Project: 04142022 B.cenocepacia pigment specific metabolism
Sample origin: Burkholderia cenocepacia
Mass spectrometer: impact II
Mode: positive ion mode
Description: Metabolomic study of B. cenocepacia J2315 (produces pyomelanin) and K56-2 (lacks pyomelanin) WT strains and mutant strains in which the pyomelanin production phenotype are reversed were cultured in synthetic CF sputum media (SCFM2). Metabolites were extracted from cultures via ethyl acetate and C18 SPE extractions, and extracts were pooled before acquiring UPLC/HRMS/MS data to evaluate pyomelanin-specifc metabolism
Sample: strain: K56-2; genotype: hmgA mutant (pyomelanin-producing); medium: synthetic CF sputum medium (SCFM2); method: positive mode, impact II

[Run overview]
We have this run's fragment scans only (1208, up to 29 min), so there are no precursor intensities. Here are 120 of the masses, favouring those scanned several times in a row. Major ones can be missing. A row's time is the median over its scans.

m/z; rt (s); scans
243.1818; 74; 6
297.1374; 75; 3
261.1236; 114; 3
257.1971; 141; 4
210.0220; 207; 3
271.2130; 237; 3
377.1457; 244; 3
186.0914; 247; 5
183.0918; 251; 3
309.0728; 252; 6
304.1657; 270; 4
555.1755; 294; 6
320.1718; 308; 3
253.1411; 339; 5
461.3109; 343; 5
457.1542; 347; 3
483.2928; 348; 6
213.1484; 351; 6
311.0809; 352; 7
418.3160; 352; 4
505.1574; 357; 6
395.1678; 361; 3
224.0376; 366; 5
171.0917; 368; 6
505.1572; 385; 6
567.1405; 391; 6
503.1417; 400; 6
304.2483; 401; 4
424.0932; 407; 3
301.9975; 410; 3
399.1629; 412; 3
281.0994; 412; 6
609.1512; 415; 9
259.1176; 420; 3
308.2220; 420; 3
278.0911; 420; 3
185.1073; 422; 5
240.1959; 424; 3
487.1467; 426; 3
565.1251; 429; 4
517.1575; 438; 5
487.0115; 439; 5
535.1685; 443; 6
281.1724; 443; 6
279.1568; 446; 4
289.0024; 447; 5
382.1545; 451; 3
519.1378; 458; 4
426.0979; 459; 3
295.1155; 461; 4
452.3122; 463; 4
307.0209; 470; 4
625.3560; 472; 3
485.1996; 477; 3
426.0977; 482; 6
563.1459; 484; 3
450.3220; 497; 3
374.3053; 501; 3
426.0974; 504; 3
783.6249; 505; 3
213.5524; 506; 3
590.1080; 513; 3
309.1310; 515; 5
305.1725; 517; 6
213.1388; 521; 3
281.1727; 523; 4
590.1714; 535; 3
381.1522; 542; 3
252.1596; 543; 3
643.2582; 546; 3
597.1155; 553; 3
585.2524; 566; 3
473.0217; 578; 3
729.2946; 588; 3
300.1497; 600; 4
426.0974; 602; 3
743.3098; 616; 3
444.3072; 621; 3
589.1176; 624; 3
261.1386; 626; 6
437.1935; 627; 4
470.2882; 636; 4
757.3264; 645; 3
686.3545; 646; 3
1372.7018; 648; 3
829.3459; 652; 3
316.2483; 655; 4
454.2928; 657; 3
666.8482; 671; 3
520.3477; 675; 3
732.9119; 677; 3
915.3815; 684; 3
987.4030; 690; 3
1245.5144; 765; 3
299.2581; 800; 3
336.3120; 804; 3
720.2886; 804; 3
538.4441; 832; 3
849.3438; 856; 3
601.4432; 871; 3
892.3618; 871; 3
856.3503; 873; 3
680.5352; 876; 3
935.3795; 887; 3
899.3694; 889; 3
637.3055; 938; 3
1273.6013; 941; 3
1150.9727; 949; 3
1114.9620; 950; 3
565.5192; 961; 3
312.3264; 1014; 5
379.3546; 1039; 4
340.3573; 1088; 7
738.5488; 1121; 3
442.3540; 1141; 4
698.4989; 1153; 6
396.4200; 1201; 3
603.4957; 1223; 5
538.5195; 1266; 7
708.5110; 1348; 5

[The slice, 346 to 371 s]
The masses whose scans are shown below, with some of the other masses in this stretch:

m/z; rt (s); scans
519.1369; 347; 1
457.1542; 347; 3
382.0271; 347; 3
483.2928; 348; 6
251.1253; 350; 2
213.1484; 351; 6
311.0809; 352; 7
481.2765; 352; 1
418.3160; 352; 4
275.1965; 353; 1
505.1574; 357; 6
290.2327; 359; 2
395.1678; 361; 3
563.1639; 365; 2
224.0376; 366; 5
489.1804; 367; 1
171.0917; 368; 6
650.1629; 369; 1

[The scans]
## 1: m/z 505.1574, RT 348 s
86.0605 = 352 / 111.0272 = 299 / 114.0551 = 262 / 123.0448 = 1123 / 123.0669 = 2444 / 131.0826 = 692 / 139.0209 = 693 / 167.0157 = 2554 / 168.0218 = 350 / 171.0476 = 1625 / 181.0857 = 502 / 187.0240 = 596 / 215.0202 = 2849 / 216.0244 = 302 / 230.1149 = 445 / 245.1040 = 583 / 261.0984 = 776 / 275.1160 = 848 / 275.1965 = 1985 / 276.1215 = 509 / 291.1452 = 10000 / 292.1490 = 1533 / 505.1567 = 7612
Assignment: Ion formula probably C23H29N4O5S2+. Estimated probability 0.53.
Assigned peaks: 505.1567 = C23H29N4O5S2+ precursor; 245.1040 = C12H13N4O2+; 181.0857 = C10H13O3+; 171.0476 = C8H11O2S+; 167.0157 = C8H7O2S+; 139.0209 = C7H7OS+; 123.0669 = C5H7N4+; 123.0448 = C7H7O2+

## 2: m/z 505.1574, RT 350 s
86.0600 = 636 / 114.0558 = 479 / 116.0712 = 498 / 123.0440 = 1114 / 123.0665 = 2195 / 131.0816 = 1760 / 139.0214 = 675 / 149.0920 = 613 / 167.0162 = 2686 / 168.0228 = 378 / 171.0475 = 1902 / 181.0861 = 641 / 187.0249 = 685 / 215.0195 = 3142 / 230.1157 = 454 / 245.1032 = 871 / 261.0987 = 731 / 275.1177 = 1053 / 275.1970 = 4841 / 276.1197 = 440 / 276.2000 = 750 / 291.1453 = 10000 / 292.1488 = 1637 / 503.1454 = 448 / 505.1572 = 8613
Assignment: Ion formula probably C23H29N4O5S2+. Estimated probability 0.53.
Assigned peaks: 505.1572 = C23H29N4O5S2+ precursor; 261.0987 = C12H13N4O3+; 181.0861 = C10H13O3+; 171.0475 = C8H11O2S+; 167.0162 = C8H7O2S+; 149.0920 = C5H13N2O3+; 139.0214 = C7H7OS+; 131.0816 = C5H11N2O2+; 123.0665 = C5H7N4+; 123.0440 = C7H7O2+; 116.0712 = C5H10NO2+; 114.0558 = C5H8NO2+; 86.0600 = C4H8NO+

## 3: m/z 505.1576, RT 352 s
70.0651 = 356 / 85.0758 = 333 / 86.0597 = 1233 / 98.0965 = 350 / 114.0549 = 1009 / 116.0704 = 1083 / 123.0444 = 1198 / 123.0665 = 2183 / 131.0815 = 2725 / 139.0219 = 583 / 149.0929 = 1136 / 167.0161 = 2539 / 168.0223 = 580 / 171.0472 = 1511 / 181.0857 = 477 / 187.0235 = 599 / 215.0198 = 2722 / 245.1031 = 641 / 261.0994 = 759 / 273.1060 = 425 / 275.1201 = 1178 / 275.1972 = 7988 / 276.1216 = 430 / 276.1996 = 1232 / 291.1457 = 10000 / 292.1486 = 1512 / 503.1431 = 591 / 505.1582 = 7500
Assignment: Ion formula probably C23H29N4O5S2+. Estimated probability 0.53.
Assigned peaks: 505.1582 = C23H29N4O5S2+ precursor; 291.1457 = C14H19N4O3+; 273.1060 = C15H17N2OS+; 181.0857 = C10H13O3+; 171.0472 = C8H11O2S+; 167.0161 = C8H7O2S+; 149.0929 = C5H13N2O3+; 139.0219 = C7H7OS+; 131.0815 = C5H11N2O2+; 123.0665 = C5H7N4+; 123.0444 = C7H7O2+; 116.0704 = C5H10NO2+; 114.0549 = C5H8NO2+; 86.0597 = C4H8NO+

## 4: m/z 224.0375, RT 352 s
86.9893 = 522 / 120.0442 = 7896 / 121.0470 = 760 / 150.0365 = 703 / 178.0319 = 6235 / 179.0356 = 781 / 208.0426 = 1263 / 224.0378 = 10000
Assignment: [M+H]+ of C10H9NO3S; best candidate, uncertain: Dihydroaeruginoic acid, O=C(O)C1CSC(c2ccccc2O)=N1. Estimated probability 0.61.
Assigned peaks: 224.0378 = C10H10NO3S+ precursor; 178.0319 = C9H8NOS+ loss of CH2O2; 150.0365 = C8H8NS+ loss of C2H2O3; 120.0442 = C7H6NO+ loss of C3H4O2S; 86.9893 = C3H3OS+ loss of C7H7NO2
Chance of each structure for C10H9NO3S [M+H]+: 0.61 Dihydroaeruginoic acid, O=C(O)C1CSC(c2ccccc2O)=N1; 0.04 O=C(O)C1CSC(c2ccc(O)cc2)=N1; 0.35 other

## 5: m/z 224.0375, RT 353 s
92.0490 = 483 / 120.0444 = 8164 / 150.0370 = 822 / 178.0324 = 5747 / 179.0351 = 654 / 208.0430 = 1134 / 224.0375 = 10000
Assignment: [M+H]+ of C10H9NO3S; best candidate, uncertain: Dihydroaeruginoic acid, O=C(O)C1CSC(c2ccccc2O)=N1. Estimated probability 0.61.
Assigned peaks: 224.0375 = C10H10NO3S+ precursor; 178.0324 = C9H8NOS+ loss of CH2O2; 150.0370 = C8H8NS+ loss of C2H2O3; 120.0444 = C7H6NO+ loss of C3H4O2S; 92.0490 = C6H6N+ loss of C4H4O3S
Chance of each structure for C10H9NO3S [M+H]+: 0.61 Dihydroaeruginoic acid, O=C(O)C1CSC(c2ccccc2O)=N1; 0.04 O=C(O)C1CSC(c2ccc(O)cc2)=N1; 0.35 other

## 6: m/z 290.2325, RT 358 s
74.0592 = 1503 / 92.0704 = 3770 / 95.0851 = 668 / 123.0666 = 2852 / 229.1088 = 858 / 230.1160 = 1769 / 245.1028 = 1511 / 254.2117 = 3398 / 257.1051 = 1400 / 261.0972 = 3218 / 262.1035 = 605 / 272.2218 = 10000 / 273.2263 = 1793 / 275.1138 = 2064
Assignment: Neutral losses: H2O to 272.2218, 2 H2O to 254.2117. Ranked ion formulas (unconfirmed): C15H32NO4+ 0.88. The first would be C15H31NO4 as [M+H]+. If C15H32NO4+: fragment formulas: 272.2218 C15H30NO3+, 254.2117 C15H28NO2+, 95.0851 C7H11+, 92.0704 C3H10NO2+, 74.0592 C3H8NO+.

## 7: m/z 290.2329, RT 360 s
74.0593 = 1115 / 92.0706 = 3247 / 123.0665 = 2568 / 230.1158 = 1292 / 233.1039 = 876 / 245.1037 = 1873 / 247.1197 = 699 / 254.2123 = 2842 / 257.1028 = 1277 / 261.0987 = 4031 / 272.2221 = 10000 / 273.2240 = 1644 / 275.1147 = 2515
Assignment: Neutral losses: H2O to 272.2221, 2 H2O to 254.2123. Low-mass fragments fit 123.0665 C5H7N4+, 92.0706 C3H10NO2+.

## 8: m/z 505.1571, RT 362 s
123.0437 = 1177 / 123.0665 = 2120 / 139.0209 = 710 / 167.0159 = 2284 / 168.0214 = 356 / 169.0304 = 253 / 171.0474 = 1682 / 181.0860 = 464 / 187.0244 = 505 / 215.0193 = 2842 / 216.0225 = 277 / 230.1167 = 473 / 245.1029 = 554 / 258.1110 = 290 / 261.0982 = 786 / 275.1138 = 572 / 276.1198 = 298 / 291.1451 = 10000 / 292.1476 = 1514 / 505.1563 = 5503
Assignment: Ion formula probably C23H29N4O5S2+. Estimated probability 0.53.
Assigned peaks: 505.1563 = C23H29N4O5S2+ precursor; 230.1167 = C14H16NO2+; 181.0860 = C10H13O3+; 171.0474 = C8H11O2S+; 167.0159 = C8H7O2S+; 139.0209 = C7H7OS+; 123.0665 = C5H7N4+; 123.0437 = C7H7O2+

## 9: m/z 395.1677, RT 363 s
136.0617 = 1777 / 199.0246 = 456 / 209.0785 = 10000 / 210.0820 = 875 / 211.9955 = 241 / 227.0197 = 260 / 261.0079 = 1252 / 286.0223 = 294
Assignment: The ion is C18H28NaO8+. Estimated probability 0.93.
Assigned peaks: 209.0785 = C9H14NaO4+ loss of C9H14O4; 199.0246 = C8H7O6+ loss of C10H21NaO2

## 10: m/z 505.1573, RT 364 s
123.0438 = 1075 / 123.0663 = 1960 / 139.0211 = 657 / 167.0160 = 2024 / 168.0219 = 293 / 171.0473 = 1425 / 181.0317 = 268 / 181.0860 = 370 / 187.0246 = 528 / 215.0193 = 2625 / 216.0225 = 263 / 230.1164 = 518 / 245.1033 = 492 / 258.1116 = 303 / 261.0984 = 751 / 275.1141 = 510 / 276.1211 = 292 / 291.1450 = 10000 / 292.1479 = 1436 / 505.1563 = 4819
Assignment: Ion formula probably C23H29N4O5S2+. Estimated probability 0.53.
Assigned peaks: 505.1563 = C23H29N4O5S2+ precursor; 171.0473 = C8H11O2S+; 167.0160 = C8H7O2S+; 139.0211 = C7H7OS+; 123.0663 = C5H7N4+; 123.0438 = C7H7O2+

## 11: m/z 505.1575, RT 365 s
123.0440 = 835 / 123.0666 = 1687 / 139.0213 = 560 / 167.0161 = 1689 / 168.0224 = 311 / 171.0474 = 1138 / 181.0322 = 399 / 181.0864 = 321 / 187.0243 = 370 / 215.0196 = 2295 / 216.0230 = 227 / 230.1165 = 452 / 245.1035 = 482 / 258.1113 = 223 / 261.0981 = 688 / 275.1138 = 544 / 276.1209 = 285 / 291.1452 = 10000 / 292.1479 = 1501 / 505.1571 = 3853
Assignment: Ion formula probably C23H29N4O5S2+. Estimated probability 0.53.
Assigned peaks: 505.1571 = C23H29N4O5S2+ precursor; 230.1165 = C14H16NO2+; 171.0474 = C8H11O2S+; 167.0161 = C8H7O2S+; 139.0213 = C7H7OS+; 123.0666 = C5H7N4+; 123.0440 = C7H7O2+

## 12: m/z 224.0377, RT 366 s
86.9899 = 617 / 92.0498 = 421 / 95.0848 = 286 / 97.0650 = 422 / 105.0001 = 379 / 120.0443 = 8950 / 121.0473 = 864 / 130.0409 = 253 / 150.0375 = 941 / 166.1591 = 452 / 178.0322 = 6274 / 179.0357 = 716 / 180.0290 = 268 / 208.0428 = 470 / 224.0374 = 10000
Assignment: [M+H]+ of C10H9NO3S; best candidate, uncertain: Dihydroaeruginoic acid, O=C(O)C1CSC(c2ccccc2O)=N1. Estimated probability 0.61.
Assigned peaks: 224.0374 = C10H10NO3S+ precursor; 178.0322 = C9H8NOS+ loss of CH2O2; 150.0375 = C8H8NS+ loss of C2H2O3; 120.0443 = C7H6NO+ loss of C3H4O2S; 105.0001 = C3H5O2S+ loss of C7H5NO; 92.0498 = C6H6N+ loss of C4H4O3S; 86.9899 = C3H3OS+ loss of C7H7NO2
Chance of each structure for C10H9NO3S [M+H]+: 0.61 Dihydroaeruginoic acid, O=C(O)C1CSC(c2ccccc2O)=N1; 0.04 O=C(O)C1CSC(c2ccc(O)cc2)=N1; 0.35 other

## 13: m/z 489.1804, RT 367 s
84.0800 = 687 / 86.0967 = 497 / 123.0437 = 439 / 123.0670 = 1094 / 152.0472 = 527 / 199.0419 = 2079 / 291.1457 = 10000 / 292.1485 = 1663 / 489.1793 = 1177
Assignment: Ranked ion formulas (unconfirmed): C23H29N4O6S+ 0.20.

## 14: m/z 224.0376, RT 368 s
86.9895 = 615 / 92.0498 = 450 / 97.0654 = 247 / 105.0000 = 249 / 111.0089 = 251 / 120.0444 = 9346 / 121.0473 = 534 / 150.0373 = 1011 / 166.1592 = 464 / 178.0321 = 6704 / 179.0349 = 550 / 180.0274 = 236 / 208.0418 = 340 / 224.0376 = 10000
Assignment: [M+H]+ of C10H9NO3S; best candidate, uncertain: Dihydroaeruginoic acid, O=C(O)C1CSC(c2ccccc2O)=N1. Estimated probability 0.61. Likely class: Carboxylic acids and derivatives.
Assigned peaks: 224.0376 = C10H10NO3S+ precursor; 178.0321 = C9H8NOS+ loss of CH2O2; 150.0373 = C8H8NS+ loss of C2H2O3; 120.0444 = C7H6NO+ loss of C3H4O2S; 92.0498 = C6H6N+ loss of C4H4O3S; 86.9895 = C3H3OS+ loss of C7H7NO2
Chance of each structure for C10H9NO3S [M+H]+: 0.61 Dihydroaeruginoic acid, O=C(O)C1CSC(c2ccccc2O)=N1; 0.04 O=C(O)C1CSC(c2ccc(O)cc2)=N1; 0.35 other

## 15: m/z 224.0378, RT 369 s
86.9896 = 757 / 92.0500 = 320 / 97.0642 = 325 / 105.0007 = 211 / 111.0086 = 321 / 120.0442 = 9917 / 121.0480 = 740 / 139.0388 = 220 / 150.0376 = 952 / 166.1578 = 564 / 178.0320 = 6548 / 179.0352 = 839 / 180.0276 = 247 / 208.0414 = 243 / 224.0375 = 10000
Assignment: [M+H]+ of C10H9NO3S; best candidate, uncertain: Dihydroaeruginoic acid, O=C(O)C1CSC(c2ccccc2O)=N1. Estimated probability 0.61.
Assigned peaks: 224.0375 = C10H10NO3S+ precursor; 178.0320 = C9H8NOS+ loss of CH2O2; 150.0376 = C8H8NS+ loss of C2H2O3; 120.0442 = C7H6NO+ loss of C3H4O2S; 86.9896 = C3H3OS+ loss of C7H7NO2
Chance of each structure for C10H9NO3S [M+H]+: 0.61 Dihydroaeruginoic acid, O=C(O)C1CSC(c2ccccc2O)=N1; 0.04 O=C(O)C1CSC(c2ccc(O)cc2)=N1; 0.35 other

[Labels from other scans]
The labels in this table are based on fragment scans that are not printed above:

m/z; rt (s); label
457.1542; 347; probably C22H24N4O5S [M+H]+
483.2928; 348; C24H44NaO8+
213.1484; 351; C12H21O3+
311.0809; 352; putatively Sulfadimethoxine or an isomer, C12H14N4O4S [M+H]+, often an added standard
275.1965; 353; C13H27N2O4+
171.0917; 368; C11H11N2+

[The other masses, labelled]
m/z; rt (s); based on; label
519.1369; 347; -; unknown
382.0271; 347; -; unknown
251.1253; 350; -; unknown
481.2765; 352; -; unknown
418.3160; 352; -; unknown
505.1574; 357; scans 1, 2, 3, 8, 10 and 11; tentatively C23H29N4O5S2+
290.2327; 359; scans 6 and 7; unknown
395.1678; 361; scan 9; C18H28NaO8+
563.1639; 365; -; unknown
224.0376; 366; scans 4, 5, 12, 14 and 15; tentatively Dihydroaeruginoic acid, C10H9NO3S [M+H]+
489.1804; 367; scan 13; unknown
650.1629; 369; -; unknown